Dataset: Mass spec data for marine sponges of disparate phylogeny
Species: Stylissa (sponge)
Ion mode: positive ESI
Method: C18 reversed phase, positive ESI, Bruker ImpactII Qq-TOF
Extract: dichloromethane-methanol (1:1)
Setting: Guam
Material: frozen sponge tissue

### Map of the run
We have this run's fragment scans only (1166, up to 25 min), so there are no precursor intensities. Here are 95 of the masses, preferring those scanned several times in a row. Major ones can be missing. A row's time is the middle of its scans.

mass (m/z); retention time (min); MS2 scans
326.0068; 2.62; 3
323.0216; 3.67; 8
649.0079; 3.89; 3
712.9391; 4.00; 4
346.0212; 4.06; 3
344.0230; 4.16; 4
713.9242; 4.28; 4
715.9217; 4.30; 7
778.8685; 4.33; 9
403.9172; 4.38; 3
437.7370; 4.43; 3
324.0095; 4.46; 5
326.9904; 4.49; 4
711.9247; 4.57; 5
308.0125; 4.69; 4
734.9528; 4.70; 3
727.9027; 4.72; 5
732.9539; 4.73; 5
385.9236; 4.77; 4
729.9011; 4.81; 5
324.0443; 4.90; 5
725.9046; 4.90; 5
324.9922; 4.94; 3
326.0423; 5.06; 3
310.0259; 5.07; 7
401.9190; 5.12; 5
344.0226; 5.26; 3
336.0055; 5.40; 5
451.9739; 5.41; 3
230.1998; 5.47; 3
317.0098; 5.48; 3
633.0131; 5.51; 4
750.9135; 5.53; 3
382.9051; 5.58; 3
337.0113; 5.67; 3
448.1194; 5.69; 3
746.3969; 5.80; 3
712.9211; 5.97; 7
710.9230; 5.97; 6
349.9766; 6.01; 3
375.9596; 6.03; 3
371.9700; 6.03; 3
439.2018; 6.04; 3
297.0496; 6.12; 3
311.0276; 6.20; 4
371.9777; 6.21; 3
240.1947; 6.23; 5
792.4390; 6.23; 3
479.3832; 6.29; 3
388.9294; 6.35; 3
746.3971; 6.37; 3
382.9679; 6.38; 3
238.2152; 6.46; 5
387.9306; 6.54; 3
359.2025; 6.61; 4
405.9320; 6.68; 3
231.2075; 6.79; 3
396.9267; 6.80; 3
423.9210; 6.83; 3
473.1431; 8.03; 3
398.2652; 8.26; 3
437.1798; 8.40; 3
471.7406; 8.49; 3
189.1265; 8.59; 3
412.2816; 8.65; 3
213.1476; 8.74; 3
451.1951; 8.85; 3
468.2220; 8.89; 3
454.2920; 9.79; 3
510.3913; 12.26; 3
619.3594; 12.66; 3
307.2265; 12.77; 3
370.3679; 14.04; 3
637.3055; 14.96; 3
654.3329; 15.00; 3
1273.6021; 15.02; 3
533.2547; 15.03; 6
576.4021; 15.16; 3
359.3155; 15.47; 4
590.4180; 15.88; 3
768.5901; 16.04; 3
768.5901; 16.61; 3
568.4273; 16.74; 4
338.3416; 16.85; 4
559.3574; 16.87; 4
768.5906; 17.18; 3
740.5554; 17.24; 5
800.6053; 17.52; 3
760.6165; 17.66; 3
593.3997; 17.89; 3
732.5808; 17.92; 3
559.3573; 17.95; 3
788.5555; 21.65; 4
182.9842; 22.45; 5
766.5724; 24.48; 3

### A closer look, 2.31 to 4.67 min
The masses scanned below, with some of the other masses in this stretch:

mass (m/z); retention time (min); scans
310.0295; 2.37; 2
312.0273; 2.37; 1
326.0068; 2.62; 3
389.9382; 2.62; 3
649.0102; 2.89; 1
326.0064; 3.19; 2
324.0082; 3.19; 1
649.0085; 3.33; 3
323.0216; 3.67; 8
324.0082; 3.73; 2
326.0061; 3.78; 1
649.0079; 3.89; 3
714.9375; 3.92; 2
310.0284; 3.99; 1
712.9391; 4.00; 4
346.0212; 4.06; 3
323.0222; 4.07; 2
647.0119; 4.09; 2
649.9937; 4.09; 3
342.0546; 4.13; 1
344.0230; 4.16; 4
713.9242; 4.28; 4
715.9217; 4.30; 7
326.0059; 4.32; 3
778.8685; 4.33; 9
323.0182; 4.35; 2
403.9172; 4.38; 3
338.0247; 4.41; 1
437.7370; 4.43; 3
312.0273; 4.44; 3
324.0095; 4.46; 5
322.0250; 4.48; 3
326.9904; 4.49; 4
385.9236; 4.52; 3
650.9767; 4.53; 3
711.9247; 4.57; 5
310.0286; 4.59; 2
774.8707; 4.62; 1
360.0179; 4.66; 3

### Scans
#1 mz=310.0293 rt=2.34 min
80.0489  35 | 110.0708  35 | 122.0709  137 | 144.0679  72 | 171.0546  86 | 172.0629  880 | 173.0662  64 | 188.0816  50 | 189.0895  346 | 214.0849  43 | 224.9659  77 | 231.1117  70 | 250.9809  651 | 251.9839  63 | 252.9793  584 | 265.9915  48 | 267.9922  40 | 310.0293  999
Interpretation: Assigned product ions: 250.9809 C10H8BrN2O+, 224.9659 C8H6BrN2O+, 171.0546 C10H7N2O+, 122.0709 C6H8N3+. Ion C11H13BrN5O+, likely [M+H]+ of C11H12BrN5O; structure open. Estimated probability 0.98. Likely class: Carboxylic acids and derivatives.
Candidates for C11H12BrN5O [M+H]+, with the chance of each: Monobromoisophakellin, NC1=NC23CCCN2C(=O)c2[nH]cc(Br)c2C3N1: 0.17; monobromophakellin, NC1=NC23CCCN2C(=O)c2cc(Br)cn2C3N1: 0.09; NC1=NC2n3c(Br)ccc3C(=O)N3CCCC23N1: 0.07; NC1=NC2c3cc(Br)[nH]c3C(=O)N3CCCC23N1 (in silico): 0.03; something else: 0.64

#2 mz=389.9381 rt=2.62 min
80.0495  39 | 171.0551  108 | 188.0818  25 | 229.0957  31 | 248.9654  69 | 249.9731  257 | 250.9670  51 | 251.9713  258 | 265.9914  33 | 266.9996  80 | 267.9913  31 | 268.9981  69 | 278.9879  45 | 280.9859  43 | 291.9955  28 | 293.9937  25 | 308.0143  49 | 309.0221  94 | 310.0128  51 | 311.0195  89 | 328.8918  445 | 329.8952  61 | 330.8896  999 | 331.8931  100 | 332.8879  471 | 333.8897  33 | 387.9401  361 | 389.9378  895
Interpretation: Reads as inorganic or metal-containing ion. Estimated probability 0.80.

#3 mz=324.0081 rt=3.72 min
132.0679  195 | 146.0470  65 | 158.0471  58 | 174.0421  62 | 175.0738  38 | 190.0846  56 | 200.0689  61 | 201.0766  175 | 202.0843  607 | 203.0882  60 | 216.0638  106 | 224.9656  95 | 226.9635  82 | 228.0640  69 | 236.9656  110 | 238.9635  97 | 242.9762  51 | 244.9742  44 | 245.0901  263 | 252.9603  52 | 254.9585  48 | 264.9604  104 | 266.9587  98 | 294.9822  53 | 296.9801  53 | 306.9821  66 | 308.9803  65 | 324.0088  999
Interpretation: Fragment formulas: 236.9656 C9H6BrN2O+, 201.0766 C10H9N4O+. Ion C11H11BrN5O2+, likely [M+H]+ of C11H10BrN5O2; structure open. Estimated probability 0.99. Likely class: Pyrroloazepines.
Candidates for C11H10BrN5O2 [M+H]+, with the chance of each: Nc1nc(O)c(C2=CCNC(=O)c3[nH]c(Br)cc32)[nH]1: 0.07; Nc1nc(O)c(C2=CCNC(=O)c3[nH]cc(Br)c32)[nH]1: 0.07; something else: 0.86

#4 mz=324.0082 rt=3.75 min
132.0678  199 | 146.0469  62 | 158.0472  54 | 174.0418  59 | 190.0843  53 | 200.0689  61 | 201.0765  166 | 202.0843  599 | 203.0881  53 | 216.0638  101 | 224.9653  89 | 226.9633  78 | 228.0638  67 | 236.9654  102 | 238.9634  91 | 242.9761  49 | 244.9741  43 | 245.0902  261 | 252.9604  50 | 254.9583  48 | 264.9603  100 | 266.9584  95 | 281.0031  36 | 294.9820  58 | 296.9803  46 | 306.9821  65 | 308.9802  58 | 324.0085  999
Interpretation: Assigned product ions: 264.9603 C10H6BrN2O2+, 236.9654 C9H6BrN2O+, 201.0765 C10H9N4O+. Ion C11H11BrN5O2+, likely [M+H]+ of C11H10BrN5O2; structure open. Estimated probability 0.99. Likely class: Pyrroloazepines.
Candidates for C11H10BrN5O2 [M+H]+, with the chance of each: Nc1nc(O)c(C2=CCNC(=O)c3[nH]c(Br)cc32)[nH]1: 0.07; Nc1nc(O)c(C2=CCNC(=O)c3[nH]cc(Br)c32)[nH]1: 0.07; something else: 0.86

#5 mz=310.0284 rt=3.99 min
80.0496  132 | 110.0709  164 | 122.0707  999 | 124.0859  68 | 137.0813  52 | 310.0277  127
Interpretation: Fragment formulas: 122.0707 C6H8N3+, 110.0709 C5H8N3+. Likely Nc1nc(C=CCNC(=O)c2cc(Br)c[nH]2)c[nH]1 (C11H12BrN5O, [M+H]+). Estimated probability 0.74.
Candidates for C11H12BrN5O [M+H]+, with the chance of each: Nc1nc(C=CCNC(=O)c2cc(Br)c[nH]2)c[nH]1: 0.74; something else: 0.26

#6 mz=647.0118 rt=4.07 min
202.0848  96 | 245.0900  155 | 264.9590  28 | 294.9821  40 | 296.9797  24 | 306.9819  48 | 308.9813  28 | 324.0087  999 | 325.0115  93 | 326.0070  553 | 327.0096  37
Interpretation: Assigned ions: 324.0087 C11H11BrN5O2+, 306.9819 C11H8BrN4O2+, 294.9821 C10H8BrN4O2+. The ion is C22H21Br2N10O4+. Estimated probability 0.98.

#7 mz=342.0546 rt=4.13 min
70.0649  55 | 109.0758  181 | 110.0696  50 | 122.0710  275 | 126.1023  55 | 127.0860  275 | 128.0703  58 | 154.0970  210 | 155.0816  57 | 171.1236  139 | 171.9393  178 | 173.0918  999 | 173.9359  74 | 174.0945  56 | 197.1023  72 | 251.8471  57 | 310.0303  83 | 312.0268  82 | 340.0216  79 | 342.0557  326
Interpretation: Fragments with one fitting formula: 128.0703 C6H10NO2+, 126.1023 C6H12N3+, 122.0710 C6H8N3+, 109.0758 C6H9N2+, 70.0649 C4H8N+.

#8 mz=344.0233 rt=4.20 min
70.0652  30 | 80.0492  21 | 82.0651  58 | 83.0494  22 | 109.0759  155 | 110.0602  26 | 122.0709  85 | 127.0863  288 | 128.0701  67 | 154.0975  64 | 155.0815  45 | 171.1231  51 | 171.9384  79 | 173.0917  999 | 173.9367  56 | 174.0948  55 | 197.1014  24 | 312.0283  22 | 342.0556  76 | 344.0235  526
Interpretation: Fragment formulas: 173.0917 C7H13N2O3+, 127.0863 C6H11N2O+. Tentatively manzacidin A, CC1(COC(=O)c2cc(Br)c[nH]2)CC(C(=O)O)N=CN1 or a related isomer (C12H14BrN3O4, [M+H]+). Estimated probability 0.52.
Candidates for C12H14BrN3O4 [M+H]+, with the chance of each: manzacidin A, CC1(COC(=O)c2cc(Br)c[nH]2)CC(C(=O)O)N=CN1: 0.39; CC1(COC(=O)c2ccc(Br)[nH]2)CC(C(=O)O)N=CN1: 0.04; something else: 0.57

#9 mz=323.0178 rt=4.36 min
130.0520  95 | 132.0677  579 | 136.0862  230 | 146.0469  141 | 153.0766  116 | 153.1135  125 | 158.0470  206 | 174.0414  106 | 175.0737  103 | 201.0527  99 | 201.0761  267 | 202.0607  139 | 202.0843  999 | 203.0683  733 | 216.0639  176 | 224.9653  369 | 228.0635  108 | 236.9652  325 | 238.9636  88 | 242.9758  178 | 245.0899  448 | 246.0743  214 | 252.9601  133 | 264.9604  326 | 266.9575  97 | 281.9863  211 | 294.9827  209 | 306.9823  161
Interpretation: No annotation.

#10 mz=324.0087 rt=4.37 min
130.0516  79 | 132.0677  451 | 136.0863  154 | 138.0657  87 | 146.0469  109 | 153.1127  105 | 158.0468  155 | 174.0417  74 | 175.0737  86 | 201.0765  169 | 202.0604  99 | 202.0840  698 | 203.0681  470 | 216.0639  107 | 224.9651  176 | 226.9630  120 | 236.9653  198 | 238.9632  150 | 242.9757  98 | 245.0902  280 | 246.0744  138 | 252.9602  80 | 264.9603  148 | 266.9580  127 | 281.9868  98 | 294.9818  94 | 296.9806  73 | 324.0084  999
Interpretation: Fragments: 236.9653 C9H6BrN2O+, 224.9651 C8H6BrN2O+. Ion C11H11BrN5O2+, likely [M+H]+ of C11H10BrN5O2; structure open. Estimated probability 0.95.
Candidates for C11H10BrN5O2 [M+H]+, with the chance of each: Nc1nc(O)c(C2=CCNC(=O)c3[nH]c(Br)cc32)[nH]1: 0.07; Nc1nc(O)c(C2=CCNC(=O)c3[nH]cc(Br)c32)[nH]1: 0.07; something else: 0.86

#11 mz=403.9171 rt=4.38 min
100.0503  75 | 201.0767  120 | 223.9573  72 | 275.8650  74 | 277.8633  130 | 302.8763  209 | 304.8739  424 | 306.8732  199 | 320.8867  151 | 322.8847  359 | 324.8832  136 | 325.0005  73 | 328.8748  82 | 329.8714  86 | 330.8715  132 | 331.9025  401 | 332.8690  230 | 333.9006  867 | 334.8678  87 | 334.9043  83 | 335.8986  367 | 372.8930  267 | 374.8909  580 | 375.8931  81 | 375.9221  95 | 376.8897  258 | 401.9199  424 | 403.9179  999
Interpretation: Reads as inorganic or metal-containing ion. Estimated probability 0.80.

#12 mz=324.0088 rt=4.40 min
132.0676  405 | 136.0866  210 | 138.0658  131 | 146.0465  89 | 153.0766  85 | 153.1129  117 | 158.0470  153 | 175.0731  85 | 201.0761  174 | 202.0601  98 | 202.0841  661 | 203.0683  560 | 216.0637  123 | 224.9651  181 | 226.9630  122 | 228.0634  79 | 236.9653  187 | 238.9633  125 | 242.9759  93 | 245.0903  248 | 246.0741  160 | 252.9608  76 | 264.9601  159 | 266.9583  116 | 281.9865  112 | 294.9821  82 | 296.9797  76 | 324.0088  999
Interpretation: Fragments: 236.9653 C9H6BrN2O+, 136.0866 C7H10N3+. Ion C11H11BrN5O2+, likely [M+H]+ of C11H10BrN5O2; structure open. Estimated probability 0.94.
Candidates for C11H10BrN5O2 [M+H]+, with the chance of each: Nc1nc(O)c(C2=CCNC(=O)c3[nH]c(Br)cc32)[nH]1: 0.07; Nc1nc(O)c(C2=CCNC(=O)c3[nH]cc(Br)c32)[nH]1: 0.07; something else: 0.86

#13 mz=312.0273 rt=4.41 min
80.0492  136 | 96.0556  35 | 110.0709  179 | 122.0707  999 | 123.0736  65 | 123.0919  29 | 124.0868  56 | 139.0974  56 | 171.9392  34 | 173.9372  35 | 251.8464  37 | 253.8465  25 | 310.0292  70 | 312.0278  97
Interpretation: Fragments with one fitting formula: 122.0707 C6H8N3+, 110.0709 C5H8N3+, 80.0492 C5H6N+. Often a marker: 110.0709 (histidine immonium); isomers are possible.

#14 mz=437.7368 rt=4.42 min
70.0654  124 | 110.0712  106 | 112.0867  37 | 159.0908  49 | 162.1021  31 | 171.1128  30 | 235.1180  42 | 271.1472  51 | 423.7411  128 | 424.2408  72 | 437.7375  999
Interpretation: Fragments with one fitting formula: 162.1021 C9H12N3+, 159.0908 C10H11N2+, 112.0867 C5H10N3+, 110.0712 C5H8N3+, 70.0654 C4H8N+. Often a marker: 159.0908 (tryptophan immonium), 110.0712 (histidine immonium), 70.0654 (proline immonium); isomers are possible.

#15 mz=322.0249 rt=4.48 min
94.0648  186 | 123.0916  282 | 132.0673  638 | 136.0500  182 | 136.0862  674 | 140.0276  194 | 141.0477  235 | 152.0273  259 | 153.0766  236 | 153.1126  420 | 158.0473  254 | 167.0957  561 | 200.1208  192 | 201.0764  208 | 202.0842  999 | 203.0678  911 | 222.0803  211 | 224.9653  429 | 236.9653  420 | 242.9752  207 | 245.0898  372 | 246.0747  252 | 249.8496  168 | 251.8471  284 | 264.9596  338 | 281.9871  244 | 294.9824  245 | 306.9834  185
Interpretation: Fragments with one fitting formula: 94.0648 C6H8N+.

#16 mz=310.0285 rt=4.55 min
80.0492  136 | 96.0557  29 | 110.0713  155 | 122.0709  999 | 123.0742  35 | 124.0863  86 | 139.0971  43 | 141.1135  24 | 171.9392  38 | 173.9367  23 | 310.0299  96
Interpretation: Assigned ions: 122.0709 C6H8N3+, 110.0713 C5H8N3+. C11H12BrN5O, seen as [M+H]+. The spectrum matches N-[3-(2-amino-1H-imidazol-5-yl)prop-2-enyl]-4-bromo-1H-pyrrole-2-carboxamide, Nc1nc(C=CCNC(=O)c2cc(Br)c[nH]2)c[nH]1 (MSI level 2). (Carboxylic acids and derivatives)

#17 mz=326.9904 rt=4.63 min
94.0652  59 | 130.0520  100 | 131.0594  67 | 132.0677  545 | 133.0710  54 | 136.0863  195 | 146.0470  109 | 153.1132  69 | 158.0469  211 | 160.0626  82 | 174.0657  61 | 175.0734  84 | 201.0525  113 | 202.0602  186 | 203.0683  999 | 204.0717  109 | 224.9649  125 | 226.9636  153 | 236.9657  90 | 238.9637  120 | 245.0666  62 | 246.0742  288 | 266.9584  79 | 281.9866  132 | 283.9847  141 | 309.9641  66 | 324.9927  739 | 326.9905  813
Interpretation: Precursor loses HNCO to 283.9847. Fragments with one fitting formula: 94.0652 C6H8N+.

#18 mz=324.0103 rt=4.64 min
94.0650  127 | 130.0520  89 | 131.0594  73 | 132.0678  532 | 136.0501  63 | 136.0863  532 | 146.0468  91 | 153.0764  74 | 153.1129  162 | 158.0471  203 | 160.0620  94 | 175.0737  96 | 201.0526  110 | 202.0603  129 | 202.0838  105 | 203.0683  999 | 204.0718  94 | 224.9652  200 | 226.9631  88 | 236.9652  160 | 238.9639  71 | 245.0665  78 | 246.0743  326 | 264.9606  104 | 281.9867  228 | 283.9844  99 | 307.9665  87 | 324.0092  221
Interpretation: Ion C11H11BrN5O2+, likely [M+H]+ of C11H10BrN5O2; structure open. This scan alone may not settle the call. Estimated probability 0.75.

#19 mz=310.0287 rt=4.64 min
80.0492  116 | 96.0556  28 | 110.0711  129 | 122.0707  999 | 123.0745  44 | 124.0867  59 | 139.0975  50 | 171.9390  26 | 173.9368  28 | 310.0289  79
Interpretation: Assigned product ions: 122.0707 C6H8N3+, 110.0711 C5H8N3+, 80.0492 C5H6N+. Level 2: N-[3-(2-amino-1H-imidazol-5-yl)prop-2-enyl]-4-bromo-1H-pyrrole-2-carboxamide | C11H12BrN5O | [M+H]+ | Nc1nc(C=CCNC(=O)c2cc(Br)c[nH]2)c[nH]1. (Organic acids and derivatives > Carboxylic acids and derivatives)

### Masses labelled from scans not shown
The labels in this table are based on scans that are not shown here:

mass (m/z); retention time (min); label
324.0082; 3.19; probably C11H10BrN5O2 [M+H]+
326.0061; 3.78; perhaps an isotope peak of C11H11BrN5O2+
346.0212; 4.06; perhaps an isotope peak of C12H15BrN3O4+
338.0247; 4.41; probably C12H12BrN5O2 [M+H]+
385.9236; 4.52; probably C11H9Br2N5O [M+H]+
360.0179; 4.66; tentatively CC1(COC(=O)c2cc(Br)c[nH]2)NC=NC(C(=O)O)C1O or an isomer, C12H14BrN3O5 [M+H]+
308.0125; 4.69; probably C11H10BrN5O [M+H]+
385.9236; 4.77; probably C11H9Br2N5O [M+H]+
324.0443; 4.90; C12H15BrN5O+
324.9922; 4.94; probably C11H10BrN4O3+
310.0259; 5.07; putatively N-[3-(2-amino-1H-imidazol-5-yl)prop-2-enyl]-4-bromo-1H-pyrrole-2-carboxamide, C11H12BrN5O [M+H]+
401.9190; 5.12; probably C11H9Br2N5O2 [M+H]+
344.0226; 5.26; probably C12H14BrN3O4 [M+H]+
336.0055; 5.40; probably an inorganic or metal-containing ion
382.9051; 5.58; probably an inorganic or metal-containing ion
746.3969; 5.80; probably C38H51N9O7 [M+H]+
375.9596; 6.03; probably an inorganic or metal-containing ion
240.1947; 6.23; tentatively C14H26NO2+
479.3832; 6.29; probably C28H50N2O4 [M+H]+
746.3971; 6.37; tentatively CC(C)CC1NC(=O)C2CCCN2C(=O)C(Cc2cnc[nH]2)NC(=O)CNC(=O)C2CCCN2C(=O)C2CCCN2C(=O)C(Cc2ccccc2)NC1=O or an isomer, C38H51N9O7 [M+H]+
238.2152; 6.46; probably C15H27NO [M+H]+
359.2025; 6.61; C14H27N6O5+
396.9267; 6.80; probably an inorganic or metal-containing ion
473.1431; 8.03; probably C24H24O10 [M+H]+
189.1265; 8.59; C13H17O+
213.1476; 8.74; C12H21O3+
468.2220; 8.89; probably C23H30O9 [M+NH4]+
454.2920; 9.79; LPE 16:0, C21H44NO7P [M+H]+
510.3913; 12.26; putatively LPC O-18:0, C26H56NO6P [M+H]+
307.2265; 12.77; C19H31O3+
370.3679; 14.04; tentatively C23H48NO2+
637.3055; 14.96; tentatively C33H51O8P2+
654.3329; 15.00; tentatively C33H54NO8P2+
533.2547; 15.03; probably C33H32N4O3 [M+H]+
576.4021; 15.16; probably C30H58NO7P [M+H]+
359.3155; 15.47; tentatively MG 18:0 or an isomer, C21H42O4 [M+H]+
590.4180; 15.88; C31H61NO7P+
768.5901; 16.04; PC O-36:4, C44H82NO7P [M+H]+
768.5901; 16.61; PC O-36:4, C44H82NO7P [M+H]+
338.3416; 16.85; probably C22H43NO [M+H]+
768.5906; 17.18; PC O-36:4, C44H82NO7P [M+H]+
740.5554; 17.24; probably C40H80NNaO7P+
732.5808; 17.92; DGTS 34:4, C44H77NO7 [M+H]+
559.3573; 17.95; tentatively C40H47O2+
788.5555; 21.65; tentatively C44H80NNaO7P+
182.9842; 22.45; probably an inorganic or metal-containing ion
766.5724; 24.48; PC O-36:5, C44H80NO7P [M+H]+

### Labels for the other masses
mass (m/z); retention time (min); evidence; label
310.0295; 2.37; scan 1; probably C11H12BrN5O [M+H]+
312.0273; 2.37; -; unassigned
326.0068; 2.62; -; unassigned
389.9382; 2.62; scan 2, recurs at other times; probably an inorganic or metal-containing ion (perhaps background, or a peak's tail)
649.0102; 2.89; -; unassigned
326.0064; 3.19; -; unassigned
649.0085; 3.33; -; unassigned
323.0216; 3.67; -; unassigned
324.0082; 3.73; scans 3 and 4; probably C11H10BrN5O2 [M+H]+
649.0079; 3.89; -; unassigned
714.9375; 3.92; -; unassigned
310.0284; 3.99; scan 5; likely Nc1nc(C=CCNC(=O)c2cc(Br)c[nH]2)c[nH]1, C11H12BrN5O [M+H]+
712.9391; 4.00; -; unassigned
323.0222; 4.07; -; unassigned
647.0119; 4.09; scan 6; C22H21Br2N10O4+
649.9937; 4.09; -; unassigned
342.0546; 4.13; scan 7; unassigned
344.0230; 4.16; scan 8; tentatively manzacidin A or an isomer, C12H14BrN3O4 [M+H]+
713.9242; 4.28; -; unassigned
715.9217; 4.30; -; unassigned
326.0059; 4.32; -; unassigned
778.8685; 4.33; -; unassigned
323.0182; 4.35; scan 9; unassigned
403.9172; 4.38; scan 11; probably an inorganic or metal-containing ion
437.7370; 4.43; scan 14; unassigned
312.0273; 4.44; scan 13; unassigned
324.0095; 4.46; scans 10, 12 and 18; probably C11H10BrN5O2 [M+H]+
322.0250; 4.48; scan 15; unassigned
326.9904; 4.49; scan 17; unassigned
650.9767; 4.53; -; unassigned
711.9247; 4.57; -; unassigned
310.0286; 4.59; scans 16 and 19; putatively N-[3-(2-amino-1H-imidazol-5-yl)prop-2-enyl]-4-bromo-1H-pyrrole-2-carboxamide, C11H12BrN5O [M+H]+
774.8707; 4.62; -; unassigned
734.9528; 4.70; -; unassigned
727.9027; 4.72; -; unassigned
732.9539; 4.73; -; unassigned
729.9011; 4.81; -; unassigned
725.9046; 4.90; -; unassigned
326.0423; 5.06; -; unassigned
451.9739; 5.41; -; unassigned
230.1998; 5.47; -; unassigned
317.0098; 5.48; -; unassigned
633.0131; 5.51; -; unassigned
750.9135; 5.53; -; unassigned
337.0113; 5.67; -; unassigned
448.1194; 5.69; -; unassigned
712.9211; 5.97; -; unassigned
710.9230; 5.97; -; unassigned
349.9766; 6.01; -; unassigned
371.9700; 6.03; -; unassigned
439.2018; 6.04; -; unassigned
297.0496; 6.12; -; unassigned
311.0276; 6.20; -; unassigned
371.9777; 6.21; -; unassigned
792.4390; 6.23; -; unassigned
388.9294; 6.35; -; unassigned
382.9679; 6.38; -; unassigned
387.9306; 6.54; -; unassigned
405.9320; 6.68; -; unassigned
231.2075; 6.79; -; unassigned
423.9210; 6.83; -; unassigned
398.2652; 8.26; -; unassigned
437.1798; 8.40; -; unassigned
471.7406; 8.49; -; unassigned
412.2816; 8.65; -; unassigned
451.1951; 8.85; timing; probably [M+H]+ of the molecule that gives 468.2220 (C23H30O9)
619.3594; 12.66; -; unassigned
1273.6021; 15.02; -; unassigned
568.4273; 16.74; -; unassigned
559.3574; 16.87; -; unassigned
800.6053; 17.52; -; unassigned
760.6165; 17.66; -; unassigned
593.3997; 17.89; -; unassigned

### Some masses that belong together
- At 8.89 min, 2 masses probably come from one molecule, C23H30O9: 468.2220 [M+NH4]+ and 451.1951 [M+H]+.